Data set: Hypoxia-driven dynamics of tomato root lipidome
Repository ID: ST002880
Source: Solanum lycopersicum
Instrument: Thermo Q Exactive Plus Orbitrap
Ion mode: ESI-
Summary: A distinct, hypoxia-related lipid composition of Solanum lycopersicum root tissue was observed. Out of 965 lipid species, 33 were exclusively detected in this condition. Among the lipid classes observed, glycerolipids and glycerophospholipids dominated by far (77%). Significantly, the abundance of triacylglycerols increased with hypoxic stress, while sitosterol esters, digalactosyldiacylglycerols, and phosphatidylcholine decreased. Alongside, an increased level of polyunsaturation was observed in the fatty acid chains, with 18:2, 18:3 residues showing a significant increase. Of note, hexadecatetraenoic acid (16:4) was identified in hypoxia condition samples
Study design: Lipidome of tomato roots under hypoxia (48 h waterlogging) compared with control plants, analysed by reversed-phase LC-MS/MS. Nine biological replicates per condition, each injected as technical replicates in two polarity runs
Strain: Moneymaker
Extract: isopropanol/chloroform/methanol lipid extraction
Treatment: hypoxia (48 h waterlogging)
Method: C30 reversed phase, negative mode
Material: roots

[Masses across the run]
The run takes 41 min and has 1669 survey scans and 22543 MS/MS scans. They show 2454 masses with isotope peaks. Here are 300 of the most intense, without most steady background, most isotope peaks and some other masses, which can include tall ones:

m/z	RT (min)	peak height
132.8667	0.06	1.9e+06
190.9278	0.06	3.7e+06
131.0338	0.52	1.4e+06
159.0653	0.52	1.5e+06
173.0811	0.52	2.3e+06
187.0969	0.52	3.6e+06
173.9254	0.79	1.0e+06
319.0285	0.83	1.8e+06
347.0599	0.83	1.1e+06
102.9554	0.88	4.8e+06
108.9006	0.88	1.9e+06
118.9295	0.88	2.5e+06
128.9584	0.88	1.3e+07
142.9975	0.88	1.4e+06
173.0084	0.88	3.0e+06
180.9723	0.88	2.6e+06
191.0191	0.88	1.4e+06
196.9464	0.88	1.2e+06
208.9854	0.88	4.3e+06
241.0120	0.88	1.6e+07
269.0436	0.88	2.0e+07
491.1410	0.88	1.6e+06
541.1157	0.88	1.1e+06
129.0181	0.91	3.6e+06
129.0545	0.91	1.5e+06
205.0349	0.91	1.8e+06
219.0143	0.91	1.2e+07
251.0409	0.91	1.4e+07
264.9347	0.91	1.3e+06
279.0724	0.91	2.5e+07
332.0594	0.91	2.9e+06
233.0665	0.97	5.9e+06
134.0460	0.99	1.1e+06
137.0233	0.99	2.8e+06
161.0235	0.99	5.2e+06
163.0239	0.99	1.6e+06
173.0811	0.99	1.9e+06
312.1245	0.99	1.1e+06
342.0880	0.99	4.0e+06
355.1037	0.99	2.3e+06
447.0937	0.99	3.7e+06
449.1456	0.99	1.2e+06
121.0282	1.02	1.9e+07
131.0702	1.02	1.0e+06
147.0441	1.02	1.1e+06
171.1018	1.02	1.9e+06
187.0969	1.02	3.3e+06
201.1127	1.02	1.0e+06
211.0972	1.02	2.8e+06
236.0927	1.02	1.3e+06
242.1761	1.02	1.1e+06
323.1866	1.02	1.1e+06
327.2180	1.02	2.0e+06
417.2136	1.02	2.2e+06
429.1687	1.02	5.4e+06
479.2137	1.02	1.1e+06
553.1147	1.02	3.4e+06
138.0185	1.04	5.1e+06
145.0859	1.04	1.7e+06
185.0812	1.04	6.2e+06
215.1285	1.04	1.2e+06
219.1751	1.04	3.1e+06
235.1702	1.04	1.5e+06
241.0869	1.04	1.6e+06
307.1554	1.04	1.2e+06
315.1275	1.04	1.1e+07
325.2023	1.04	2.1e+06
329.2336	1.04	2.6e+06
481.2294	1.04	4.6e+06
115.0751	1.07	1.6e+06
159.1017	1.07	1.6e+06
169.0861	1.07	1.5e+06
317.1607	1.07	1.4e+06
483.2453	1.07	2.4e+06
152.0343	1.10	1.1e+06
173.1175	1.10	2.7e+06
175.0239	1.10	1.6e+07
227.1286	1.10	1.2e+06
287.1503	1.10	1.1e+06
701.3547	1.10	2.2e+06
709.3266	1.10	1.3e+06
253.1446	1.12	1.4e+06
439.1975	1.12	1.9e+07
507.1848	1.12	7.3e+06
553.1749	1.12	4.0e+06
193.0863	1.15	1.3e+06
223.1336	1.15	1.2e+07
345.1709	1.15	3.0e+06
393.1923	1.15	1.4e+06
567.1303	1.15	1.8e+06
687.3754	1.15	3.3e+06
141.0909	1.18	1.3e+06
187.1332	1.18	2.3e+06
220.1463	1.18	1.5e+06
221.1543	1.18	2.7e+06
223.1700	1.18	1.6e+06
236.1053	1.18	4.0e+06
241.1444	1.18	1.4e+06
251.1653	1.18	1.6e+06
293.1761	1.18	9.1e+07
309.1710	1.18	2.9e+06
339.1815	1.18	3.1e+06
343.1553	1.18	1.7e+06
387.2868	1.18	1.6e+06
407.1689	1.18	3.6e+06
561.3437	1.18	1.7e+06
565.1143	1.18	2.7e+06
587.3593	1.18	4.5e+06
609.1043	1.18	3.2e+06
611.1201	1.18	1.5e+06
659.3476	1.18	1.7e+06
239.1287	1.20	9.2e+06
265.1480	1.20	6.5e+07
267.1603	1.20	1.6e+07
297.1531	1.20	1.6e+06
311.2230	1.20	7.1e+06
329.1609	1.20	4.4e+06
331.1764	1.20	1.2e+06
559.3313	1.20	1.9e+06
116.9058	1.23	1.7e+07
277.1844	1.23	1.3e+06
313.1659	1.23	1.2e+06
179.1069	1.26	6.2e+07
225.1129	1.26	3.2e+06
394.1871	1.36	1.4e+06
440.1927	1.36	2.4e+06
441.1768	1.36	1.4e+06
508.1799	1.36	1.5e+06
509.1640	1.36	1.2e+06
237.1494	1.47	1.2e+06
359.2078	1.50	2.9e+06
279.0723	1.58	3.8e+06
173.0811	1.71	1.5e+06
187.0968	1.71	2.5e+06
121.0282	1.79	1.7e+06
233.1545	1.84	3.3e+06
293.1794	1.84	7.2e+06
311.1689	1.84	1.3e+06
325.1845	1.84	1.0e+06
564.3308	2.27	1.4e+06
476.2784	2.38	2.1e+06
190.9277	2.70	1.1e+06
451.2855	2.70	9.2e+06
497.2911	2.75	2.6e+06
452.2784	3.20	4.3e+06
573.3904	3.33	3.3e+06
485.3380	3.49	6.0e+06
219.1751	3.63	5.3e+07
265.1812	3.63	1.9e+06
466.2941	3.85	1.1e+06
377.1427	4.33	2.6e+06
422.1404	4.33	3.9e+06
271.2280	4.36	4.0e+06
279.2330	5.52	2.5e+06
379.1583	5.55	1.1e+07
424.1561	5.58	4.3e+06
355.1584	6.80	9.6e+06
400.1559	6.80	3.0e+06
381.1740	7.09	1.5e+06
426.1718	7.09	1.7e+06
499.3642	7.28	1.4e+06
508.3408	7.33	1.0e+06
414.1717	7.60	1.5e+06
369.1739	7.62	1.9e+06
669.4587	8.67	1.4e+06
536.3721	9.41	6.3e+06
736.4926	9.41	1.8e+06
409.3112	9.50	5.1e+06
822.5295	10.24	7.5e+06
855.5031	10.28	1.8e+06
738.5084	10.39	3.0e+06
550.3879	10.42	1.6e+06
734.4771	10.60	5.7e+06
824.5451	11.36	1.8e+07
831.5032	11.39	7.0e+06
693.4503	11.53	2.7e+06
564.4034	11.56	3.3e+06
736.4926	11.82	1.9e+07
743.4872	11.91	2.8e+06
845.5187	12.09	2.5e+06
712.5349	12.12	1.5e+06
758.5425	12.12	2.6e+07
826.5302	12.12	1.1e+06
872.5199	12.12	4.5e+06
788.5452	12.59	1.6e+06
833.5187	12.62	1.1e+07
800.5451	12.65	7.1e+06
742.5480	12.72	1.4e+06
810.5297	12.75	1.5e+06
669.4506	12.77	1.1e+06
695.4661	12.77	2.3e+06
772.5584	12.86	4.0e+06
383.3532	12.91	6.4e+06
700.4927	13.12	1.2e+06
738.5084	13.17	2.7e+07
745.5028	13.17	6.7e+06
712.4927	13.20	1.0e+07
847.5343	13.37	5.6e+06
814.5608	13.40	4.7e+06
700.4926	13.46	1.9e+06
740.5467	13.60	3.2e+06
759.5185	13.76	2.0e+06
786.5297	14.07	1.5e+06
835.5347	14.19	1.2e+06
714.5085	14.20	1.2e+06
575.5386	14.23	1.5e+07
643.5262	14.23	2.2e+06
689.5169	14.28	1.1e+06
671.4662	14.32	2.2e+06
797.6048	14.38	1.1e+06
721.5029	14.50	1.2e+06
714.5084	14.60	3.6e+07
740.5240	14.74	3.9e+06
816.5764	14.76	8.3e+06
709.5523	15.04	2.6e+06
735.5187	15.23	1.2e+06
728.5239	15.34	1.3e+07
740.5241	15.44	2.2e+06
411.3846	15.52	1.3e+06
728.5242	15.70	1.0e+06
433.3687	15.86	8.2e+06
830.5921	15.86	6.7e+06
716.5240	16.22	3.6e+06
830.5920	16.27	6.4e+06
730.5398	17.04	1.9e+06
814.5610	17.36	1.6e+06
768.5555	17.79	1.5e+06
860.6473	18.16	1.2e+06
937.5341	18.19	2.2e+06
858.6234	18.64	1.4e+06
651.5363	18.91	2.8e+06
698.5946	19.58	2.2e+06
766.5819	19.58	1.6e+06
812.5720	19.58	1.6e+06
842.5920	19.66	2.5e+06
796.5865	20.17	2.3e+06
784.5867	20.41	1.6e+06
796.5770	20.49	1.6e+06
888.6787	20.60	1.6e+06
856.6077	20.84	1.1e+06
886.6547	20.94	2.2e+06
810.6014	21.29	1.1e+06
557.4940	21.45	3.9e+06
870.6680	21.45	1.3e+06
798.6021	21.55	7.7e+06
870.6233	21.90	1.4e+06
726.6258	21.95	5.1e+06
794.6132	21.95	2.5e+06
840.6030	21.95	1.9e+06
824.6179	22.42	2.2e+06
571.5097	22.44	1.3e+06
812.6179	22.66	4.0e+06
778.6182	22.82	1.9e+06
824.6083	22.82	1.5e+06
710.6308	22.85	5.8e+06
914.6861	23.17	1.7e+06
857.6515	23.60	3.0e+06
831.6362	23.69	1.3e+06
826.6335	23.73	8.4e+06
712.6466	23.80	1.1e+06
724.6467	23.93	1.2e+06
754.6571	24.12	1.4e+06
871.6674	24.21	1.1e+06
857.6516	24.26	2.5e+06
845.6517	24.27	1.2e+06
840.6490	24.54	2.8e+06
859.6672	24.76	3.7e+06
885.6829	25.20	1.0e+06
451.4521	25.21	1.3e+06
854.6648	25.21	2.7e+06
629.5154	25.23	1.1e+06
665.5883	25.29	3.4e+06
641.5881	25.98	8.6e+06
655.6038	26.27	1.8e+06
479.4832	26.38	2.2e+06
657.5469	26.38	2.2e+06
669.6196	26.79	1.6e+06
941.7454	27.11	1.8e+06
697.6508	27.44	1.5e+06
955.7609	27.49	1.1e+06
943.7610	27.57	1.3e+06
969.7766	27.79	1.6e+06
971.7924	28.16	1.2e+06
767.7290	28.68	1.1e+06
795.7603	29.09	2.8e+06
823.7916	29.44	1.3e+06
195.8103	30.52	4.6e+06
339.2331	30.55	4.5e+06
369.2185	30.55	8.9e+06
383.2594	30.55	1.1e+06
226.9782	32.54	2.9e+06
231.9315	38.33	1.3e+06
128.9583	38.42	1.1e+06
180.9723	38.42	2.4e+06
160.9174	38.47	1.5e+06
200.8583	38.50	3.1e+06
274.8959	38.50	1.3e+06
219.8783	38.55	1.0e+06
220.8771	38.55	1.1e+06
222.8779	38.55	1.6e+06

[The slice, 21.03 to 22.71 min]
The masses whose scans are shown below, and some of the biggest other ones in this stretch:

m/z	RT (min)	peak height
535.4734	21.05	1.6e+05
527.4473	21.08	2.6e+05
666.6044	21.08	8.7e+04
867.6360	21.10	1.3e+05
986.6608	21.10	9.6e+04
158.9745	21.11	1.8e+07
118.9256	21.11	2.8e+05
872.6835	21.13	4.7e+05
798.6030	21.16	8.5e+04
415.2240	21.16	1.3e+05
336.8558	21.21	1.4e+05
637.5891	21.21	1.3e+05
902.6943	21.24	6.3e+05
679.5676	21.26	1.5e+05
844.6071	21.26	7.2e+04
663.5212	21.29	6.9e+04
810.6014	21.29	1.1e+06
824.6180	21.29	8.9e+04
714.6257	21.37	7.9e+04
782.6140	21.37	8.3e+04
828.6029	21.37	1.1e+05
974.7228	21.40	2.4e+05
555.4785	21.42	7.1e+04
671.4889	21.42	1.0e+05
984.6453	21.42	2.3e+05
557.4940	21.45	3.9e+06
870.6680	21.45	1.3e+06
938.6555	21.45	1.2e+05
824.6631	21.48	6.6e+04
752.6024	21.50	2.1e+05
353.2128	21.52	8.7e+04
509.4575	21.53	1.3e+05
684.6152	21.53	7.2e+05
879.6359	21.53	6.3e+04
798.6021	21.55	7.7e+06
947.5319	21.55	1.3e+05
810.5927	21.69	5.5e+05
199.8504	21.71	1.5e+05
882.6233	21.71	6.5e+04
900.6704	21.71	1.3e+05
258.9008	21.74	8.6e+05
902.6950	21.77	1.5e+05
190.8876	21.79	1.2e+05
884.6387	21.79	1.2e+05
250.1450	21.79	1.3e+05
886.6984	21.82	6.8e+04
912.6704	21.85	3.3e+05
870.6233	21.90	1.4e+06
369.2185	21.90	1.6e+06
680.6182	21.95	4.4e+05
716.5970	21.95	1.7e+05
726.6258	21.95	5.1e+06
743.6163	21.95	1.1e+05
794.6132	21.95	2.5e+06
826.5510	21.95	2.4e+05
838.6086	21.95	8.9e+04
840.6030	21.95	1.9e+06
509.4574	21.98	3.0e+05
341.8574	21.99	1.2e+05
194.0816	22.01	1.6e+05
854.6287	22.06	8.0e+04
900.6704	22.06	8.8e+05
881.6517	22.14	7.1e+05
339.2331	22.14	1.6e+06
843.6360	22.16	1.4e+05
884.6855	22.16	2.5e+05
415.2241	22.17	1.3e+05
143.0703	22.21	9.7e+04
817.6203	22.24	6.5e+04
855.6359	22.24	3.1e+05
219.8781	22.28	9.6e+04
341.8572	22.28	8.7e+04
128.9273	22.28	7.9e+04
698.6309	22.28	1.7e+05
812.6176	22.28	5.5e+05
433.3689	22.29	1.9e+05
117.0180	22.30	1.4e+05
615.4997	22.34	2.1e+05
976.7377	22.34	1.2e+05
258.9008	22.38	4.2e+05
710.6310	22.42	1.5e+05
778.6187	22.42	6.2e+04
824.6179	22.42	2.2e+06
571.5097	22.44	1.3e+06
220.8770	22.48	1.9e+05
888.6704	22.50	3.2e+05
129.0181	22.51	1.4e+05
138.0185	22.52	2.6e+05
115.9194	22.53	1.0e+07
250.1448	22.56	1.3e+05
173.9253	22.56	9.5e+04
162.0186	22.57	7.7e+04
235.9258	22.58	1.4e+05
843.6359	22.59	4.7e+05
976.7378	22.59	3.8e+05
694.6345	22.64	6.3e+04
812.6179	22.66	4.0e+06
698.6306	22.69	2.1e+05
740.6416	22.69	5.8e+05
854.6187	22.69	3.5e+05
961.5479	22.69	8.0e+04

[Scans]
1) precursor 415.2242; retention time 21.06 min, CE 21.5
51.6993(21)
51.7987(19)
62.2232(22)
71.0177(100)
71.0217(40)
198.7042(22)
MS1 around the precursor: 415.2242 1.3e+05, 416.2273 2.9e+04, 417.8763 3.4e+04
Best ion formula, uncertain: C23H31N2O5-. This scan alone may not settle the call. Some main peaks are unassigned, so the spectrum may be mixed.

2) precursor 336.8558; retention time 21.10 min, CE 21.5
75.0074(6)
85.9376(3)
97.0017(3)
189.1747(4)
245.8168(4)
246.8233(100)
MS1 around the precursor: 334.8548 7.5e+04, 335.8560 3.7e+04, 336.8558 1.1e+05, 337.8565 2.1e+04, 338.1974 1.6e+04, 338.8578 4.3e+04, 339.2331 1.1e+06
Likely inorganic or metal-containing ion. Confidence 0.80.

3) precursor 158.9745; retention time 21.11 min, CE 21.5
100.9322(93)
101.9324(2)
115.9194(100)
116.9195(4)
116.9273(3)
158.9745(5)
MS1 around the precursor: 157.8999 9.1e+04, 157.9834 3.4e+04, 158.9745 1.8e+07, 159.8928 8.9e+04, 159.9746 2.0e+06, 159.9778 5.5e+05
Likely inorganic or metal-containing ion. Confidence 0.80.

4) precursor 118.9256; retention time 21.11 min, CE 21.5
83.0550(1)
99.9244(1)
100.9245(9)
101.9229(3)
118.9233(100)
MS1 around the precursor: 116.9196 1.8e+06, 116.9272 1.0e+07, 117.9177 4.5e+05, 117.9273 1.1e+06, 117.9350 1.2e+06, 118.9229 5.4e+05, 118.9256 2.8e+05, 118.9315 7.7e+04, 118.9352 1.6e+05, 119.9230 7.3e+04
Likely inorganic or metal-containing ion. Confidence 0.80. The spectrum may be mixed.

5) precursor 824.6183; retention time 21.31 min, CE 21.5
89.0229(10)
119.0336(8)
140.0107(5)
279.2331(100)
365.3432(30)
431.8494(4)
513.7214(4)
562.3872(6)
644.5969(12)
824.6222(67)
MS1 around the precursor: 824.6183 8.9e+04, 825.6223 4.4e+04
Lipid: PE 18:2_24:1 (C47H88NO8P, [M-H]-).
Peak formulas, by exact mass:
  824.6222: C47H87NO8P- precursor
  644.5969: C42H78NO3- (loss of C5H9O5P)
  562.3872: C29H57NO7P-
  365.3432: C24H45O2-
  279.2331: C18H31O2-

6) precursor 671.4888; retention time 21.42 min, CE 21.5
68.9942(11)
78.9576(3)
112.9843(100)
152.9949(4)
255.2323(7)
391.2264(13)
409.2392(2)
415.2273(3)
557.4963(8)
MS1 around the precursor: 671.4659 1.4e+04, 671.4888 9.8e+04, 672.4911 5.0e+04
Best ion formula, uncertain: C39H66F3O5-. Another ion of the same compound would help confirm this.

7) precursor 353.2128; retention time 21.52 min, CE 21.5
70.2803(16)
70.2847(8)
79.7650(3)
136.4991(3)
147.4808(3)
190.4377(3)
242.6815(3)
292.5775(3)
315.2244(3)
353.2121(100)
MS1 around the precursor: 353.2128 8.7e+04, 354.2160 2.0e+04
Best ion formula, uncertain: C23H29O3-. This scan alone may not settle the call.

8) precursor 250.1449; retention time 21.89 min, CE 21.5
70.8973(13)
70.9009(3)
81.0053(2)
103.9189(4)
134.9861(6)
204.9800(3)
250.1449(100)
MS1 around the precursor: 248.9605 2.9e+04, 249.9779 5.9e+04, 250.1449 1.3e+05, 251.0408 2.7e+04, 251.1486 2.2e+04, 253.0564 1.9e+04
Likely inorganic or metal-containing ion. Confidence 0.80.

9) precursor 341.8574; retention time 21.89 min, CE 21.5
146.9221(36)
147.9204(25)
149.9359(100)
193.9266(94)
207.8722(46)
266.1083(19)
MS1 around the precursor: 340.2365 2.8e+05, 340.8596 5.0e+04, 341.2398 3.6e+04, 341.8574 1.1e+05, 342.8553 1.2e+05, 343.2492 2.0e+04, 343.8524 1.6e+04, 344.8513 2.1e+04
Likely inorganic or metal-containing ion. Confidence 0.80.

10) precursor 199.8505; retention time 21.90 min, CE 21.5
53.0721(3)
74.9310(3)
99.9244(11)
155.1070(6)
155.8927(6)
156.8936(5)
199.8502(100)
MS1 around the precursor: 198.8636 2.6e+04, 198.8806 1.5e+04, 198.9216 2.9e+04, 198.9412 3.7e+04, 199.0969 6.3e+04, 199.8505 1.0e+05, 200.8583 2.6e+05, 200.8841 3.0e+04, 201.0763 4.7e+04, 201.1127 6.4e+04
Likely inorganic or metal-containing ion. Confidence 0.80.

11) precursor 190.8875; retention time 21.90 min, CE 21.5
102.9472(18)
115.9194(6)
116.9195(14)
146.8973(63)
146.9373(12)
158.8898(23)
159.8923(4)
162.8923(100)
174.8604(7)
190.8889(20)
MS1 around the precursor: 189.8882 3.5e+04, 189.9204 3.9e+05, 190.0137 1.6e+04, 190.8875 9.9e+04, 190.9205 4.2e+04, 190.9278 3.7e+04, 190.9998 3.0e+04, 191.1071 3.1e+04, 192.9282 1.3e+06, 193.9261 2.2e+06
Likely inorganic or metal-containing ion. Confidence 0.80. The spectrum may be mixed.

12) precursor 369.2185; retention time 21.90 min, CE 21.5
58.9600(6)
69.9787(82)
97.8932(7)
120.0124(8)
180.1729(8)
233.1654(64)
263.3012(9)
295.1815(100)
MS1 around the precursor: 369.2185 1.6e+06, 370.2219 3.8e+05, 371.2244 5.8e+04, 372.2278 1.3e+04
Best ion formula, uncertain: C22H29N2O3-. This scan alone may not settle the call. Confidence 0.78.
Peak formulas, by exact mass:
  295.1815: C19H23N2O- (loss of C3H6O2)
  233.1654: C14H21N2O- (loss of C8H8O2)

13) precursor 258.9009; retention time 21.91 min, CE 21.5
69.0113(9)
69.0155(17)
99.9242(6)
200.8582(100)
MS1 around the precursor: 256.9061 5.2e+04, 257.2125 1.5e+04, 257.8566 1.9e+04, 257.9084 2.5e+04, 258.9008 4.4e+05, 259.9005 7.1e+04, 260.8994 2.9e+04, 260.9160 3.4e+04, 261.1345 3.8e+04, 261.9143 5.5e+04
Likely inorganic or metal-containing ion. This scan alone may not settle the call. Confidence 0.78.

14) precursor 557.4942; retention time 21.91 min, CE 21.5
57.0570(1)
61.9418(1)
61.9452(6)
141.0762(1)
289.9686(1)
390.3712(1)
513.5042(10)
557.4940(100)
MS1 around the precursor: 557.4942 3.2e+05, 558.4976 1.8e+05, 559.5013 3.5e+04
Ion C37H65O3-, likely [M-H]- of C37H66O3; structure open. Confidence 0.85.
Peak formulas, by exact mass:
  557.4940: C37H65O3- precursor
  513.5042: C36H65O- (loss of CO2)

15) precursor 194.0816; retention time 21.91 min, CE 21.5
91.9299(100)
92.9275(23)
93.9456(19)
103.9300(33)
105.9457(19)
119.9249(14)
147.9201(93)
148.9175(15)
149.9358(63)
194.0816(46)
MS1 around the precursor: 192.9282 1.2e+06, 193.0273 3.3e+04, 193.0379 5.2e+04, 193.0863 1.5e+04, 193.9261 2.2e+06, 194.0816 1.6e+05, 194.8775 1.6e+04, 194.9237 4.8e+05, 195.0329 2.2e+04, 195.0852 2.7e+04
Likely inorganic or metal-containing ion. Confidence 0.80. The spectrum may be mixed.

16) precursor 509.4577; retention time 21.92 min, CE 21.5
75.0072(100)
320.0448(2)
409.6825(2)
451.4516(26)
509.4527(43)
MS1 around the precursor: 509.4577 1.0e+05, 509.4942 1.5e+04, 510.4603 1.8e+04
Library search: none. Candidate ion formulas, none certain: C26H62N4O3P- 0.21.

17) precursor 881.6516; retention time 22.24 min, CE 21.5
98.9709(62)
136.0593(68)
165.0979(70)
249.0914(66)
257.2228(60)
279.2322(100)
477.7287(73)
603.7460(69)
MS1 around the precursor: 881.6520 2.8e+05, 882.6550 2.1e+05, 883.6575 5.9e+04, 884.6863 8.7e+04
Tentatively CCCCCC=CCC=CCCCCCCCC(=O)OCC1OC(OC2CCC3(C)C(=CCC4C3CCC3(C)C(C(C)C=CC(CC)C(C)C)CCC43)C2)C(O)C(O)C1O or a related isomer (C53H88O7, [M+HCOO]-).

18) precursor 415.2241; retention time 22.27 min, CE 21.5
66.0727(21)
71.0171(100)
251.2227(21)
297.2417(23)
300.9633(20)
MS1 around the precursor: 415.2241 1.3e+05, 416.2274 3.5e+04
Best ion formula, uncertain: C23H31N2O5-. Another ion of the same compound would help confirm this. Some main peaks are unassigned, so the spectrum may be mixed.

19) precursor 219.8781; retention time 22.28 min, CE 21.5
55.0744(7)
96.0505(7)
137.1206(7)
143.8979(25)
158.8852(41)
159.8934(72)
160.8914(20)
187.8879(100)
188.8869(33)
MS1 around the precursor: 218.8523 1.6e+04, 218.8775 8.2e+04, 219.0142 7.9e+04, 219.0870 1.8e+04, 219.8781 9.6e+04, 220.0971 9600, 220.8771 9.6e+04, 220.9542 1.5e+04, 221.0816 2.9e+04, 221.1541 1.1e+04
Likely inorganic or metal-containing ion. Confidence 0.80.

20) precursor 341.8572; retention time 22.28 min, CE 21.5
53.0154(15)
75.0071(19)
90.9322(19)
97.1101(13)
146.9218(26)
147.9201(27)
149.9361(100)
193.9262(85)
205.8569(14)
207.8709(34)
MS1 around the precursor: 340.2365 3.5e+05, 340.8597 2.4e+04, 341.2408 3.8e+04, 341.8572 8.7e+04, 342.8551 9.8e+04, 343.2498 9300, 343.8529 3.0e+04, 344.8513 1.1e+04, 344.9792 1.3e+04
Likely inorganic or metal-containing ion. Confidence 0.80.

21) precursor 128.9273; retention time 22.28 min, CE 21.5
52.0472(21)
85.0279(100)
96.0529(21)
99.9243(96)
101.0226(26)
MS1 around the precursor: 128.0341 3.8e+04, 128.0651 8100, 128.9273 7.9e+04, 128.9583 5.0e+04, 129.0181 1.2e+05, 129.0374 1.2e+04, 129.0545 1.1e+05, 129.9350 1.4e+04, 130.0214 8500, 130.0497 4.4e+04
Likely inorganic or metal-containing ion. This scan alone may not settle the call. Confidence 0.78. The spectrum may be mixed.

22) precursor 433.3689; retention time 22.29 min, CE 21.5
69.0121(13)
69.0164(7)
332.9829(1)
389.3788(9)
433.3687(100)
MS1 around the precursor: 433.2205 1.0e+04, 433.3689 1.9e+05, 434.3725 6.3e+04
Ion formula C28H49O3-; adduct and structure open. This scan alone may not settle the call.

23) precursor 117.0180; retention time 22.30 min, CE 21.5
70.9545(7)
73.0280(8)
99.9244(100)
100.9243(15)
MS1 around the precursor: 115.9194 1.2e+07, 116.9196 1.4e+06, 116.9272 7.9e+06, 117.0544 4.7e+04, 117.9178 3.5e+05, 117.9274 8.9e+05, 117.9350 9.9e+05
Likely inorganic or metal-containing ion. Confidence 0.80. The spectrum may be mixed.

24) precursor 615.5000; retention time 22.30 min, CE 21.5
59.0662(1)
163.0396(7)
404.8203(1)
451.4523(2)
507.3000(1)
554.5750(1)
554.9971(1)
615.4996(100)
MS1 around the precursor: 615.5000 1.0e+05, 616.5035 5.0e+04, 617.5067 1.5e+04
Best ion formula, uncertain: C39H67O5-. Confidence 0.75.
Peak formulas, by exact mass:
  615.4996: C39H67O5- precursor
  451.4523: C30H59O2- (loss of C9H8O3)
  163.0396: C9H7O3-

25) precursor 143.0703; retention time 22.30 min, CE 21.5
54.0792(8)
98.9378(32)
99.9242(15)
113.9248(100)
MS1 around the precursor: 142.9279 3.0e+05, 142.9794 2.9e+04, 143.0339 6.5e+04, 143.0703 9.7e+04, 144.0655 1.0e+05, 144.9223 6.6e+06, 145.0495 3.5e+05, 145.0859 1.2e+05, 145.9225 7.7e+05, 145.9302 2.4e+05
Likely inorganic or metal-containing ion. Confidence 0.80. The spectrum may be mixed.

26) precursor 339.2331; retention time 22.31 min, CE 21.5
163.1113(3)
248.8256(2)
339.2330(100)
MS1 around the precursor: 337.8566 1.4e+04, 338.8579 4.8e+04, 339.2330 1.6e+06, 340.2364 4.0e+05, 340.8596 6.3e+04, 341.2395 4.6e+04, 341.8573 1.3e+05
[M-H]- of C23H32O2, probably 2,2`-Methylenebis(6-tert-butyl-p-cresol), Cc1cc(Cc2cc(C)cc(C(C)(C)C)c2O)c(O)c(C(C)(C)C)c1.

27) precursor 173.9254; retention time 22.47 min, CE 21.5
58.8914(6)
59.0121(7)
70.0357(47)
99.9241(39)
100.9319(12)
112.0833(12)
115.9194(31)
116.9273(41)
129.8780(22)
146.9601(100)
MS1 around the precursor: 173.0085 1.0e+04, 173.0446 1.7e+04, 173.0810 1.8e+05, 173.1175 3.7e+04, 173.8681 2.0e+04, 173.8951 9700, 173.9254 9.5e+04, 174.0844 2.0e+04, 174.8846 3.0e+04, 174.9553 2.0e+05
Likely inorganic or metal-containing ion. Confidence 0.80.

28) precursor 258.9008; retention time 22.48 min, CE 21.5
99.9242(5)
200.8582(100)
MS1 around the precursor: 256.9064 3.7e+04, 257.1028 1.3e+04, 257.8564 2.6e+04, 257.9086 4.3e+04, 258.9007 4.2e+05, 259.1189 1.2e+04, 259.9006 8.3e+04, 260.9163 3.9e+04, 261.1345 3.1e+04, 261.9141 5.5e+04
Likely inorganic or metal-containing ion. This scan alone may not settle the call. Confidence 0.78.

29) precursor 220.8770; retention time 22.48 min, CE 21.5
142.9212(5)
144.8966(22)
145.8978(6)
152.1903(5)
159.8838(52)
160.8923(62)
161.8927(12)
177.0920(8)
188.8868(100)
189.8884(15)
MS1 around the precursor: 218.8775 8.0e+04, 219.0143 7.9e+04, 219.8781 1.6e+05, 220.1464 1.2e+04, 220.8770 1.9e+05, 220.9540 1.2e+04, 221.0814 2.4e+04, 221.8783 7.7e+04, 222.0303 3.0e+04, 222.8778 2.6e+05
Likely inorganic or metal-containing ion. Confidence 0.80.

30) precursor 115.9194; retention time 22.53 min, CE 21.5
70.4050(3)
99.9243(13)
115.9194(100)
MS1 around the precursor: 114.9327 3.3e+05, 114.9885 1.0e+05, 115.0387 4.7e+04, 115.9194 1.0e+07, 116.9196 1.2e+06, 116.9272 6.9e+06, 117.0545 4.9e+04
Likely inorganic or metal-containing ion. This scan alone may not settle the call. Confidence 0.78.

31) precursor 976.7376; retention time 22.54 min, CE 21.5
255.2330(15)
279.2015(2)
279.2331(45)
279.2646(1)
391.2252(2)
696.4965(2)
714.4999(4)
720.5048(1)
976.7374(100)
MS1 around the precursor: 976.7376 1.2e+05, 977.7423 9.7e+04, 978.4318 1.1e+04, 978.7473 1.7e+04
Ion C57H103NO9P-, likely [M-H]- of C57H104NO9P; structure open. Confidence 0.98. Likely class: Glycerophospholipids.
Peak formulas, by exact mass:
  976.7374: C57H103NO9P- precursor
  279.2331: C18H31O2-
  255.2330: C16H31O2-

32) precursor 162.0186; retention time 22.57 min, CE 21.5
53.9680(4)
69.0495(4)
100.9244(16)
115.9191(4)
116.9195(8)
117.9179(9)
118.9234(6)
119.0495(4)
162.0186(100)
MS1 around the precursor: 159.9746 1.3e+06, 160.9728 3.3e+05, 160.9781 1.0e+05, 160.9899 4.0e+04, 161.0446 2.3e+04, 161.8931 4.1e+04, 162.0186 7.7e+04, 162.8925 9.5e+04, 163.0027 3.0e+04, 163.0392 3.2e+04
Likely inorganic or metal-containing ion. Confidence 0.80. The spectrum may be mixed.

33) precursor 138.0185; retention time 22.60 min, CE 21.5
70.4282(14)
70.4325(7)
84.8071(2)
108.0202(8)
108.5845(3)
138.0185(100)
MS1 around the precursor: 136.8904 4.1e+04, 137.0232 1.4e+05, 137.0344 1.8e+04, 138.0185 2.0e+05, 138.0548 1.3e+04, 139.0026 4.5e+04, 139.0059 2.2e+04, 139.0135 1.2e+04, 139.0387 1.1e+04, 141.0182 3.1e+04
Likely inorganic or metal-containing ion. This scan alone may not settle the call. Confidence 0.78.

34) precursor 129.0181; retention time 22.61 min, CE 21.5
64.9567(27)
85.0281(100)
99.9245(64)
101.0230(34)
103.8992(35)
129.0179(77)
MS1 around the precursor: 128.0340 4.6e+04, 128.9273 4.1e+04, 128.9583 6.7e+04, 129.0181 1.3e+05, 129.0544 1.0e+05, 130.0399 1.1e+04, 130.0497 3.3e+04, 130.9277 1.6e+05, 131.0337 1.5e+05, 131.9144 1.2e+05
Likely inorganic or metal-containing ion. This scan alone may not settle the call. Confidence 0.78. The spectrum may be mixed.

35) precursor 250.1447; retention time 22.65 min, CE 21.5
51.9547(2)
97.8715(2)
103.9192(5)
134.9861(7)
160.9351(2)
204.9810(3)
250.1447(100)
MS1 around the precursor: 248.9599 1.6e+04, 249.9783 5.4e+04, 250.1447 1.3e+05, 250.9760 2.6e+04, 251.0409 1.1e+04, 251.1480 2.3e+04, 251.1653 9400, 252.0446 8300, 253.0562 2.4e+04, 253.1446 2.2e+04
Likely inorganic or metal-containing ion. This scan alone may not settle the call. Confidence 0.78.

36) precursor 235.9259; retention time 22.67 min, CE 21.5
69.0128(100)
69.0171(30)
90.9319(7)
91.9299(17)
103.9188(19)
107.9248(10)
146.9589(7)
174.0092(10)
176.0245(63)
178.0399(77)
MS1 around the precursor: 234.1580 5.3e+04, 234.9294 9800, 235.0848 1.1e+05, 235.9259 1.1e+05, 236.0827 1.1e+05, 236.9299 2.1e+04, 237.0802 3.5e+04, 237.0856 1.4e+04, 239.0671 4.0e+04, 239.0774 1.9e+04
Likely inorganic or metal-containing ion. This scan alone may not settle the call. Confidence 0.78. The spectrum may be mixed.

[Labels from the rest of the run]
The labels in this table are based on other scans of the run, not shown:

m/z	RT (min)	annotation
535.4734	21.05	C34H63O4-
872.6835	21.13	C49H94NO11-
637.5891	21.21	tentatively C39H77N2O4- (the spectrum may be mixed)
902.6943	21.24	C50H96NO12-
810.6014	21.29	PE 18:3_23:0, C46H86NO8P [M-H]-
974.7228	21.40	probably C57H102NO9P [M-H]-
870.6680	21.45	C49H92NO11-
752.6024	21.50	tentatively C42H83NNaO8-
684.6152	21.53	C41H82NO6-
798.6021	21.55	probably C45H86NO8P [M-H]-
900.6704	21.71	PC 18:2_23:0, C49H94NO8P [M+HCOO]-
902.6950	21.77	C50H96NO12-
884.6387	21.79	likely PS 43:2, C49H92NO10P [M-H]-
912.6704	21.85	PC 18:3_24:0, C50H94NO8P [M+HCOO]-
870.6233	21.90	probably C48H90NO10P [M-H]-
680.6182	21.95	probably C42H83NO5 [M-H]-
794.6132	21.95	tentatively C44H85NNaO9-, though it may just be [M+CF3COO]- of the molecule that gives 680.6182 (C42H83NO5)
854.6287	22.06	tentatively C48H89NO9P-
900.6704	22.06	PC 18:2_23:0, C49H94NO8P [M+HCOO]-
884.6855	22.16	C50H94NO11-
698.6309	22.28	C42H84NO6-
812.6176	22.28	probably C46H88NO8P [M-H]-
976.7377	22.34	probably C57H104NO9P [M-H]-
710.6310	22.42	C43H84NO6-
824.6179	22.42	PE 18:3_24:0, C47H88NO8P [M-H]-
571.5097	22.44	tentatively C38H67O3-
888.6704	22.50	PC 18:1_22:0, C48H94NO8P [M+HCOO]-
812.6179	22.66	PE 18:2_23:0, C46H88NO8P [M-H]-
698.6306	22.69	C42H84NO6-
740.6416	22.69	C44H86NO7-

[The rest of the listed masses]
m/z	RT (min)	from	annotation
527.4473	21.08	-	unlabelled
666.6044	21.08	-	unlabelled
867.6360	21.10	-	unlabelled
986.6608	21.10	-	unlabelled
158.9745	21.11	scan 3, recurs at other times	probably an inorganic or metal-containing ion (perhaps background, or a peak's tail)
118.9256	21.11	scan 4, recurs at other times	probably an inorganic or metal-containing ion (perhaps background, or a peak's tail)
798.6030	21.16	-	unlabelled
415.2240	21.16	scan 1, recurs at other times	tentatively C23H31N2O5- (the spectrum may be mixed) (perhaps background, or a peak's tail)
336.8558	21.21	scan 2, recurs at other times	probably an inorganic or metal-containing ion (perhaps background, or a peak's tail)
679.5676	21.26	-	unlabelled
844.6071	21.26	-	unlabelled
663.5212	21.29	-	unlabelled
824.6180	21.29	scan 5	PE 18:2_24:1, C47H88NO8P [M-H]-
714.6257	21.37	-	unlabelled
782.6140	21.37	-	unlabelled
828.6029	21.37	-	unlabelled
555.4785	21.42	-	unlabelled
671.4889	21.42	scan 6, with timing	probably [M+CF3COO]- of the molecule that gives 557.4940 (C37H66O3)
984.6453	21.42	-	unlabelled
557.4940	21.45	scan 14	probably C37H66O3 [M-H]-
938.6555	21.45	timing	probably [M+HCOO+HCOONa]- of the molecule that gives 870.6680 (C48H91NO9)
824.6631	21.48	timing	probably [M-H]- of the molecule that gives 870.6680 (C48H91NO9)
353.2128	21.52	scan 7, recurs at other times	tentatively C23H29O3- (perhaps background, or a peak's tail)
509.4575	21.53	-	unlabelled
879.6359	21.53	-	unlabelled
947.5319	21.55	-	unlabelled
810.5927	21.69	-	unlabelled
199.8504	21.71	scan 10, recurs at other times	probably an inorganic or metal-containing ion (perhaps background, or a peak's tail)
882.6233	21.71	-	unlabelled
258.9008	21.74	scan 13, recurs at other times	probably an inorganic or metal-containing ion (perhaps background, or a peak's tail)
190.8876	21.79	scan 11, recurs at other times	probably an inorganic or metal-containing ion (perhaps background, or a peak's tail)
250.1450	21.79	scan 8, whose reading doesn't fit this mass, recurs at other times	unlabelled (perhaps background, or a peak's tail)
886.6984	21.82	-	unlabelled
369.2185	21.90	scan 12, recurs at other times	tentatively C22H29N2O3- (perhaps background, or a peak's tail)
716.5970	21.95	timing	probably [M+Cl]- of the molecule that gives 680.6182 (C42H83NO5)
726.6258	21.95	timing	probably [M+HCOO]- of the molecule that gives 680.6182 (C42H83NO5)
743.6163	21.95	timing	probably [M+NO3]- of the molecule that gives 680.6182 (C42H83NO5)
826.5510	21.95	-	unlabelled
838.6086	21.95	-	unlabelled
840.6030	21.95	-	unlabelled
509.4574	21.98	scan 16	unlabelled
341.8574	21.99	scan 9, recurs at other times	probably an inorganic or metal-containing ion (perhaps background, or a peak's tail)
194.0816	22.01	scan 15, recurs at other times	probably an inorganic or metal-containing ion (perhaps background, or a peak's tail)
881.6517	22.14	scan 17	tentatively CCCCCC=CCC=CCCCCCCCC(=O)OCC1OC(OC2CCC3(C)C(=CCC4C3CCC3(C)C(C(C)C=CC(CC)C(C)C)CCC43)C2)C(O)C(O)C1O or an isomer, C53H88O7 [M+HCOO]-
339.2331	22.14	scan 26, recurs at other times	likely 2,2`-Methylenebis(6-tert-butyl-p-cresol), C23H32O2 [M-H]-, usually a lab contaminant (perhaps background, or a peak's tail)
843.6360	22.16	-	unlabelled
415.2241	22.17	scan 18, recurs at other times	tentatively C23H31N2O5- (the spectrum may be mixed) (perhaps background, or a peak's tail)
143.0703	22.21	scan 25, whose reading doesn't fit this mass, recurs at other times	unlabelled (perhaps background, or a peak's tail)
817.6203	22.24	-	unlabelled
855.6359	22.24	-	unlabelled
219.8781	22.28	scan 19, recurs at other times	probably an inorganic or metal-containing ion (perhaps background, or a peak's tail)
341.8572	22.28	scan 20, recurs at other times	probably an inorganic or metal-containing ion (perhaps background, or a peak's tail)
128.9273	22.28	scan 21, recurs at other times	probably an inorganic or metal-containing ion (perhaps background, or a peak's tail)
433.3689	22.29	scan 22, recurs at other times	probably C28H49O3- (perhaps background, or a peak's tail)
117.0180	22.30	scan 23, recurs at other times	probably an inorganic or metal-containing ion (perhaps background, or a peak's tail)
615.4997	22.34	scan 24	tentatively C39H67O5-
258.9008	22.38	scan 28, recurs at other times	probably an inorganic or metal-containing ion (perhaps background, or a peak's tail)
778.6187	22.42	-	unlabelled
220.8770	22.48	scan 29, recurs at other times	probably an inorganic or metal-containing ion (perhaps background, or a peak's tail)
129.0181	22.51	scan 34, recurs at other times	probably an inorganic or metal-containing ion (perhaps background, or a peak's tail)
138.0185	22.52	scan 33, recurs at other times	probably an inorganic or metal-containing ion (perhaps background, or a peak's tail)
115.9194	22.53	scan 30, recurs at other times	probably an inorganic or metal-containing ion (perhaps background, or a peak's tail)
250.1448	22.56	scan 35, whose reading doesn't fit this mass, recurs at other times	unlabelled (perhaps background, or a peak's tail)
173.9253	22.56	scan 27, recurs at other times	probably an inorganic or metal-containing ion (perhaps background, or a peak's tail)
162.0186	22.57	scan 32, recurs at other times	probably an inorganic or metal-containing ion (perhaps background, or a peak's tail)
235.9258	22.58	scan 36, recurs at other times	probably an inorganic or metal-containing ion (perhaps background, or a peak's tail)
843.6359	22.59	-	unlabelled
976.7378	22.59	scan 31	probably C57H104NO9P [M-H]-
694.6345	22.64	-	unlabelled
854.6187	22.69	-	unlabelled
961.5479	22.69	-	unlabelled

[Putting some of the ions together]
- At 21.45 min, 2 masses probably come from one molecule, C37H66O3: 557.4940 [M-H]- and 671.4889 [M+CF3COO]-.
- At 21.45 min, 3 masses probably come from one molecule, C48H91NO9: 870.6680 [M+HCOO]-, 824.6631 [M-H]- and 938.6555 [M+HCOO+HCOONa]-.
- At 21.95 min, 4 masses probably come from one molecule, C42H83NO5: 680.6182 [M-H]-, 726.6258 [M+HCOO]-, 716.5970 [M+Cl]- and 743.6163 [M+NO3]-.